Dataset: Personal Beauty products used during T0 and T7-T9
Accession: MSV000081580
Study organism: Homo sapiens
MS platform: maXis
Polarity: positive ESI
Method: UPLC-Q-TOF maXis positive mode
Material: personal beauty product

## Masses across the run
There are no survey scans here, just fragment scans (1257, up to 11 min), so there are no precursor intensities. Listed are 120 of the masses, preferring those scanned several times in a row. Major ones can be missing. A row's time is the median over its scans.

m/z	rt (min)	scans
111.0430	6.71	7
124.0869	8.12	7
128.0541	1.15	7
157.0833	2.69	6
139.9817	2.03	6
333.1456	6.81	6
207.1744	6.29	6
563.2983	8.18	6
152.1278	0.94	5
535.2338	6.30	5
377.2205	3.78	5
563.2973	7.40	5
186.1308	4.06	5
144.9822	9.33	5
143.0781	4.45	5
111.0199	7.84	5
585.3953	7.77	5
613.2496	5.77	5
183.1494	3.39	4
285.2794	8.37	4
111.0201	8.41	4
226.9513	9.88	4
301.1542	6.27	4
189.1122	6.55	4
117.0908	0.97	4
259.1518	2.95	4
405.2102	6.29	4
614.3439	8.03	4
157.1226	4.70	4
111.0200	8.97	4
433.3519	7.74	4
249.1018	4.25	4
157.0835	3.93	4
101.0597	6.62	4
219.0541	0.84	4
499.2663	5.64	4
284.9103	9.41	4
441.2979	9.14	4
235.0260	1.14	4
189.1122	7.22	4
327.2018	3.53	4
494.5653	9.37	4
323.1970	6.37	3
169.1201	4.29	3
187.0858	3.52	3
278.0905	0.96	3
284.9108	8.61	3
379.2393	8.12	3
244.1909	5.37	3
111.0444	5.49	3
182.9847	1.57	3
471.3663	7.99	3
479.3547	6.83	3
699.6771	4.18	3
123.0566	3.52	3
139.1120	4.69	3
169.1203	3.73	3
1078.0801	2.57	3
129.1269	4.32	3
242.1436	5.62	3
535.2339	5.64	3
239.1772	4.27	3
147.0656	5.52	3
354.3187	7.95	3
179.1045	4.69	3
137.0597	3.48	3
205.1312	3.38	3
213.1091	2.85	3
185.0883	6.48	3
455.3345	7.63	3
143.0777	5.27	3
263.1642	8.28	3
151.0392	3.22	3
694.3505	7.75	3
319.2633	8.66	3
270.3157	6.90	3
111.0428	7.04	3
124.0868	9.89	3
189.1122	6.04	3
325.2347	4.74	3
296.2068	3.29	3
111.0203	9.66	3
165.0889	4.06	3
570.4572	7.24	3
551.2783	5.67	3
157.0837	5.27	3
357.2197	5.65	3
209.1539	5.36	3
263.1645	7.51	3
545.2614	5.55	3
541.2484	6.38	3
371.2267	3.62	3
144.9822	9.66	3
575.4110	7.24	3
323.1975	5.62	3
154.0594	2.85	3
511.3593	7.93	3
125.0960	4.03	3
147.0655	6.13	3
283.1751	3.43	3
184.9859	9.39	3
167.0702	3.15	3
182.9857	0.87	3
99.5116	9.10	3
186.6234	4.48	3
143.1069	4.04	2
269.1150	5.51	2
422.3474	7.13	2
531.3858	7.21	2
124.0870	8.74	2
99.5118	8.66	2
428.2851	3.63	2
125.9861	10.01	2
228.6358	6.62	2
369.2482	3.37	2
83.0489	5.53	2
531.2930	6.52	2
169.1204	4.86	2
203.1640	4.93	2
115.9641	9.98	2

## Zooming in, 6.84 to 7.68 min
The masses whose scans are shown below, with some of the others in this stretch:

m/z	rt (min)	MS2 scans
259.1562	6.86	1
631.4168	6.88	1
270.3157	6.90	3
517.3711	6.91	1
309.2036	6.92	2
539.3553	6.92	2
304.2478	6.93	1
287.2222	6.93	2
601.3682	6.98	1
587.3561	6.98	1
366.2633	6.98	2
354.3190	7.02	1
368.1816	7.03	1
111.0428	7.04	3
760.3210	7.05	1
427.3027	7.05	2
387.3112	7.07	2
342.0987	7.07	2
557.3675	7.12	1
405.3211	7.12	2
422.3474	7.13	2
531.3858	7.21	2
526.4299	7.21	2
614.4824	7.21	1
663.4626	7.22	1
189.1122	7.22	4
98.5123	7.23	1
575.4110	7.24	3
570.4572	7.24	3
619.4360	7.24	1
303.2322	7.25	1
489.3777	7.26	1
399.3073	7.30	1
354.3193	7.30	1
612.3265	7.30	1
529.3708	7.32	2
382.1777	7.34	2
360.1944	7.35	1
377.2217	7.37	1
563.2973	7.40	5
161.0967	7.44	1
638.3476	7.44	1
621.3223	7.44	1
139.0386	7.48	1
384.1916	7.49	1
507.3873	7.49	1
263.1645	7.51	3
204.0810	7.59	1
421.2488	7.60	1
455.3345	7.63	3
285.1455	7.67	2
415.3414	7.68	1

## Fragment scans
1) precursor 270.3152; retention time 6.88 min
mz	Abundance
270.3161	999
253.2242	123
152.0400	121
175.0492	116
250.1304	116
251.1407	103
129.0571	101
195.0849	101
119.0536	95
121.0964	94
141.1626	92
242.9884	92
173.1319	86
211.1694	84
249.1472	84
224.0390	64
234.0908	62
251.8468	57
Ion formula probably C18H40N+. This scan alone may not settle the call.

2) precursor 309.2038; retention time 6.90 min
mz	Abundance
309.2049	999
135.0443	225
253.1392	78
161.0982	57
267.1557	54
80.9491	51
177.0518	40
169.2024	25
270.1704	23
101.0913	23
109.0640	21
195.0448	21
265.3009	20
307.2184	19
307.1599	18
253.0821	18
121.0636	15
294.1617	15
The ion is C16H30NaO4+. Another ion of the same compound would help confirm this.

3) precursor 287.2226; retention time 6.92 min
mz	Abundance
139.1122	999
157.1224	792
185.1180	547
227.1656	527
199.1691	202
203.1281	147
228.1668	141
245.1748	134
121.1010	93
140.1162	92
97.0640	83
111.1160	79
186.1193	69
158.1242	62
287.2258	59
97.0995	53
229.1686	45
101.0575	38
Ion C16H31O4+, likely [M+H]+ of C16H30O4; structure open. (p = 0.99).
Fragment ions: 245.1748 = C13H25O4+; 227.1656 = C13H23O3+; 203.1281 = C10H19O4+; 199.1691 = C12H23O2+; 185.1180 = C10H17O3+; 157.1224 = C9H17O2+; 139.1122 = C9H15O+; 121.1010 = C9H13+; 111.1160 = C8H15+; 97.0640 = C6H9O+

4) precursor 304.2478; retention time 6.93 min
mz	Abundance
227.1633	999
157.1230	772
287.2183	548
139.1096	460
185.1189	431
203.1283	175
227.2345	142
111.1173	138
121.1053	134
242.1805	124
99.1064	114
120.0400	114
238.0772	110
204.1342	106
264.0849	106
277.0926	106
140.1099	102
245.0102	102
Comes out with scan 3, and together they fit one molecule, C16H30O4, as [M+H]+ there and [M+NH4]+ here. So this ion is probably C16H34NO4+.

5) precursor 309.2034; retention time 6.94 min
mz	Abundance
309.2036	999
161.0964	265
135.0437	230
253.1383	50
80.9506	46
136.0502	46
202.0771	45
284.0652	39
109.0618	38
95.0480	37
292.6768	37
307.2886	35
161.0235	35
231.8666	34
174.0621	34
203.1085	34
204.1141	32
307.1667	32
Elutes with scan 3, and together they fit one molecule, C16H30O4, as [M+H]+ there and [M+Na]+ here. The ion is then C16H30NaO4+.

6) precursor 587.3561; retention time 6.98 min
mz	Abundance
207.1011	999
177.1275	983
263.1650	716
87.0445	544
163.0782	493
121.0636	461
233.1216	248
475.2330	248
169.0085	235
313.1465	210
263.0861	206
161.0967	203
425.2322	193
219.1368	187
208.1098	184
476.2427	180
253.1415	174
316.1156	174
[M+H]+ of C34H50O8, probably Cc1cc(CCC(=O)OCCOCCOCCOC(=O)CCc2cc(C)c(O)c(C(C)(C)C)c2)cc(C(C)(C)C)c1O. (p = 0.75). Class: Benzene and substituted derivatives.
Candidates for C34H50O8 [M+H]+, with the chance of each: Cc1cc(CCC(=O)OCCOCCOCCOC(=O)CCc2cc(C)c(O)c(C(C)(C)C)c2)cc(C(C)(C)C)c1O (75%); something else (25%)
Fragment ions: 475.2330 = C26H35O8+; 425.2322 = C26H33O5+; 263.1650 = C16H23O3+ (piece *CCOC(=O)CCc1cc(C)c(O)c(C(C)(C)C)c1); 263.0861 = C21H11+; 253.1415 = C14H21O4+; 219.1368 = C14H19O2+ (piece *C(=O)CCc1cc(C)c(O)c(C(C)(C)C)c1); 207.1011 = C12H15O3+; 177.1275 = C12H17O+ (piece *Cc1cc(C)c(O)c(C(C)(C)C)c1); 161.0967 = C11H13O+; 121.0636 = C8H9O+; 87.0445 = C4H7O2+

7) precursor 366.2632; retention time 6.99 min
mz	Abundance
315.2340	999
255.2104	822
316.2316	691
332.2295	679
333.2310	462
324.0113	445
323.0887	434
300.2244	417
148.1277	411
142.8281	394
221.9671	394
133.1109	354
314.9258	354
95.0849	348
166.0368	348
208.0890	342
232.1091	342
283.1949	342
Ion formula probably C21H36NO4+. Some main peaks are unassigned, so the spectrum may be mixed.

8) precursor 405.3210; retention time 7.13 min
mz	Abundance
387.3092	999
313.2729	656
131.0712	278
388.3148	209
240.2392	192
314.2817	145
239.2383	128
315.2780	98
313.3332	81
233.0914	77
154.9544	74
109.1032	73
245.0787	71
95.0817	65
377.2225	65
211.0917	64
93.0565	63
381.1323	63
Ion C22H45O6+, likely [M+H]+ of C22H44O6; structure open. (p = 0.91). Class: Glycerolipids.
Fragment ions: 387.3092 = C22H43O5+; 313.2729 = C19H37O3+; 239.2383 = C16H31O+; 131.0712 = C6H11O3+

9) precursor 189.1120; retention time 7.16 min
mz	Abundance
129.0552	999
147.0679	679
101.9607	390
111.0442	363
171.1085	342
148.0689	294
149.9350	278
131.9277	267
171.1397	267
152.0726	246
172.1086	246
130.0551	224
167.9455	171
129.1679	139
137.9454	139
Ion formula probably C9H17O4+. Some main peaks are unassigned, so the spectrum may be mixed.

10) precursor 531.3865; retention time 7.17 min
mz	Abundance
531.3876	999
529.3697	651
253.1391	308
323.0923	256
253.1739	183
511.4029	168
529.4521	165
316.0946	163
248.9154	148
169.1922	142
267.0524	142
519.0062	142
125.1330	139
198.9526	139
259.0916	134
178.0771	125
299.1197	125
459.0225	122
Ion formula probably C27H56NaO8+. Another ion of the same compound would help confirm this.

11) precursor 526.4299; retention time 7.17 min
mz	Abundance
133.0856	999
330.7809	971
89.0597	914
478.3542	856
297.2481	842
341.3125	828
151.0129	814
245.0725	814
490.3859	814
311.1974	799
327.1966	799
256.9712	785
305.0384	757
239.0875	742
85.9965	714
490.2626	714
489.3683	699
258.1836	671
Ion formula probably C27H60NO8+. This scan alone may not settle the call. Some main peaks are unassigned, so the spectrum may be mixed.

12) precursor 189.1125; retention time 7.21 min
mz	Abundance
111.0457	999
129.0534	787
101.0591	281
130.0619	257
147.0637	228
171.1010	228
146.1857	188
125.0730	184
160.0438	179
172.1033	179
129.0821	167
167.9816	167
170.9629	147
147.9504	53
Ion formula probably C9H17O4+. This scan alone may not settle the call. Some main peaks are unassigned, so the spectrum may be mixed.

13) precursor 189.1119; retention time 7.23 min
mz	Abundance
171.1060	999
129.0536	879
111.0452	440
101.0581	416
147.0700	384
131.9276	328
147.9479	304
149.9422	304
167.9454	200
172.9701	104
Ion formula probably C9H17O4+. This scan alone may not settle the call. Some main peaks are unassigned, so the spectrum may be mixed.

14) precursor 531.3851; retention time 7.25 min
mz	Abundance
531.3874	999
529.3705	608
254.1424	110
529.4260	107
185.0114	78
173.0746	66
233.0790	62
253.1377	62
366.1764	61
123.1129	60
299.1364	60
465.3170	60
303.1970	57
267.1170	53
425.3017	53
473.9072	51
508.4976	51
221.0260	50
Ion formula probably C27H56NaO8+. Another ion of the same compound would help confirm this.

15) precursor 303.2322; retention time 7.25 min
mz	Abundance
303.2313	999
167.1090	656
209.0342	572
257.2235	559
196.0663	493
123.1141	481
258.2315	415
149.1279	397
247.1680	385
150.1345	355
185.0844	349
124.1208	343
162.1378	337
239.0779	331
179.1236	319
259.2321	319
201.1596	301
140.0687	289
Ion formula probably C20H31O2+. Some main peaks are unassigned, so the spectrum may be mixed.

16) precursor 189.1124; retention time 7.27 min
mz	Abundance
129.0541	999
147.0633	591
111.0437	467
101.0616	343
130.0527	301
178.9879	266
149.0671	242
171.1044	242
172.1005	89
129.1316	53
Ion formula probably C9H17O4+. This scan alone may not settle the call. Some main peaks are unassigned, so the spectrum may be mixed.

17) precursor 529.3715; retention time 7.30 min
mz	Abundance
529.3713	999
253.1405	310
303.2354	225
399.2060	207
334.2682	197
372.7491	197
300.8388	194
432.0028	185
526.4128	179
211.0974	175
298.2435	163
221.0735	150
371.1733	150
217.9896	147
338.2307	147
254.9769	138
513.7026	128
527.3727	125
The ion is C27H54NaO8+. Another ion of the same compound would help confirm this. Some main peaks are unassigned, so the spectrum may be mixed.

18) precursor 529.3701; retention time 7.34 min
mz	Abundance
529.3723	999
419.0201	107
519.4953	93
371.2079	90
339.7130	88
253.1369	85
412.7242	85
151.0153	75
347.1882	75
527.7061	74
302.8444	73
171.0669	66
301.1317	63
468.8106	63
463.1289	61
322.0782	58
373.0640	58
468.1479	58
The ion is C27H54NaO8+. Another ion of the same compound would help confirm this.

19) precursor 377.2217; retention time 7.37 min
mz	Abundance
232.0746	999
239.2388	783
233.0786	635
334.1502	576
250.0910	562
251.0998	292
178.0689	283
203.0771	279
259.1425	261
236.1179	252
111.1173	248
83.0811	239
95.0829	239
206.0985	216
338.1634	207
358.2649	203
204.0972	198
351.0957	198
Fragments with one fitting formula: 111.1173 C8H15+.

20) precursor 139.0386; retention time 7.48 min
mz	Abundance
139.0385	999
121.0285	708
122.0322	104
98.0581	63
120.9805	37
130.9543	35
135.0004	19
Tentatively Salicylic acid, O=C(O)c1ccccc1O (C7H6O3, [M+H]+). This scan alone may not settle the call. (p = 0.52).
Candidates for C7H6O3 [M+H]+, with the chance of each: Salicylic acid, O=C(O)c1ccccc1O (52%); 4-oxocyclohexa-1,5-diene-1-carboxylic acid, O=C1C=CC(C(=O)O)=CC1 (3%); something else (45%)
Fragment ions: 139.0385 = C7H7O3+ precursor; 121.0285 = C7H5O2+

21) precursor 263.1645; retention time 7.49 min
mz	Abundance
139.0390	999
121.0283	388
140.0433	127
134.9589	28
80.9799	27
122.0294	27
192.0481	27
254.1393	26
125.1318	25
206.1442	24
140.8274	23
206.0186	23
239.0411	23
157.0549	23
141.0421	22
Formula candidates: C16H23O3+, score 0.39.

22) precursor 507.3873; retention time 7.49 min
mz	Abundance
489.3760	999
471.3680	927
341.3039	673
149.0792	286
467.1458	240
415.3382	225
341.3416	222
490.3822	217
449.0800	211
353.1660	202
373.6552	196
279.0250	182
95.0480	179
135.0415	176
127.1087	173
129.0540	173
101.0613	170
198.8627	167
Likely CCCCCCCCCCCCCCCCCC(=O)OCC(O)COCC(O)COCC(O)CO or a close isomer (C27H54O8, [M+H]+). Some main peaks are unassigned, so the spectrum may be mixed.

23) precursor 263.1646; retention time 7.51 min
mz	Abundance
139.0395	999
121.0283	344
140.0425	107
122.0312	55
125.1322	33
Ion C16H23O3+, likely [M+H]+ of C16H22O3; structure open. (p = 0.94).
Candidates for C16H22O3 [M+H]+, with the chance of each: Homosalate, CC1CC(OC(=O)c2ccccc2O)CC(C)(C)C1 (35%); [(E)-non-6-enyl] 4-hydroxybenzoate, CCC=CCCCCCOC(=O)c1ccc(O)cc1 (20%); something else (45%)
Fragment ions: 139.0395 = C7H7O3+; 121.0283 = C7H5O2+

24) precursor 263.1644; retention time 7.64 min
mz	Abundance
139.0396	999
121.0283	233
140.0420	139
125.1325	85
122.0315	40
Ion C16H23O3+, likely [M+H]+ of C16H22O3; structure open. (p = 0.93).
Candidates for C16H22O3 [M+H]+, with the chance of each: Homosalate, CC1CC(OC(=O)c2ccccc2O)CC(C)(C)C1 (34%); [(E)-non-6-enyl] 4-hydroxybenzoate, CCC=CCCCCCOC(=O)c1ccc(O)cc1 (20%); something else (46%)
Fragment ions: 139.0396 = C7H7O3+; 125.1325 = C9H17+; 121.0283 = C7H5O2+

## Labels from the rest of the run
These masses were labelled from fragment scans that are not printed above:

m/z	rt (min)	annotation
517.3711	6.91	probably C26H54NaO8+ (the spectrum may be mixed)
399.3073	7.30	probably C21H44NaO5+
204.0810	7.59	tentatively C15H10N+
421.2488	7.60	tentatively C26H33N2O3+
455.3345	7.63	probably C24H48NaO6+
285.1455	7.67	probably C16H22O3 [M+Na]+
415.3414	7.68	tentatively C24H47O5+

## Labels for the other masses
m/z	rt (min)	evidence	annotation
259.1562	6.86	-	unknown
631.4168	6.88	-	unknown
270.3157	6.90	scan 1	tentatively C18H40N+
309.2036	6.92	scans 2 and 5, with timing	probably [M+Na]+ of the molecule that gives 287.2222 (C16H30O4)
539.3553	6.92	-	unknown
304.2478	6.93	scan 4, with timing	probably [M+NH4]+ of the molecule that gives 287.2222 (C16H30O4)
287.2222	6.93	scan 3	probably C16H30O4 [M+H]+
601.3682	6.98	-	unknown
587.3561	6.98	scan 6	likely Cc1cc(CCC(=O)OCCOCCOCCOC(=O)CCc2cc(C)c(O)c(C(C)(C)C)c2)cc(C(C)(C)C)c1O, C34H50O8 [M+H]+, usually a lab contaminant
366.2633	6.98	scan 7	tentatively C21H36NO4+ (the spectrum may be mixed)
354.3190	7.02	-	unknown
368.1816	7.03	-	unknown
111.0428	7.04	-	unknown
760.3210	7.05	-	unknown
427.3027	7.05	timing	probably [M+Na]+ of the molecule that gives 405.3211 (C22H44O6)
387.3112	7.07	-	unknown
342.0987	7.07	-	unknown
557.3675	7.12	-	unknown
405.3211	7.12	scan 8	probably C22H44O6 [M+H]+
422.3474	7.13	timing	probably [M+NH4]+ of the molecule that gives 405.3211 (C22H44O6)
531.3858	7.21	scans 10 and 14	tentatively C27H56NaO8+
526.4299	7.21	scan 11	tentatively C27H60NO8+ (the spectrum may be mixed)
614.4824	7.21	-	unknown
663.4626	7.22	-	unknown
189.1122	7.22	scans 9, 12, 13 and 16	tentatively C9H17O4+ (the spectrum may be mixed)
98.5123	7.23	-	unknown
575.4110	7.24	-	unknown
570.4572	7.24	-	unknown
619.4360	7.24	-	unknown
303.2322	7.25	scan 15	tentatively C20H31O2+ (the spectrum may be mixed)
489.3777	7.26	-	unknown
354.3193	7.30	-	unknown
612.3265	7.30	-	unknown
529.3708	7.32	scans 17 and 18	probably C27H54NaO8+ (the spectrum may be mixed)
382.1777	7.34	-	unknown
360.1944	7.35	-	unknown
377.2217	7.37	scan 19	unknown
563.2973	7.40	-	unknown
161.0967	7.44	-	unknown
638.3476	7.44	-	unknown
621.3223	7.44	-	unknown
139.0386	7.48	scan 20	tentatively Salicylic acid, C7H6O3 [M+H]+
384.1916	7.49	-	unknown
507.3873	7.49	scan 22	likely CCCCCCCCCCCCCCCCCC(=O)OCC(O)COCC(O)COCC(O)CO or an isomer, C27H54O8 [M+H]+ (the spectrum may be mixed), usually a lab contaminant
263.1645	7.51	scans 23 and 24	probably C16H22O3 [M+H]+

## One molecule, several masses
- At 6.93 min, 3 masses probably come from one molecule, C16H30O4: 287.2222 [M+H]+, 309.2036 [M+Na]+ and 304.2478 [M+NH4]+.
- At 7.12 min, 3 masses probably come from one molecule, C22H44O6: 405.3211 [M+H]+, 427.3027 [M+Na]+ and 422.3474 [M+NH4]+.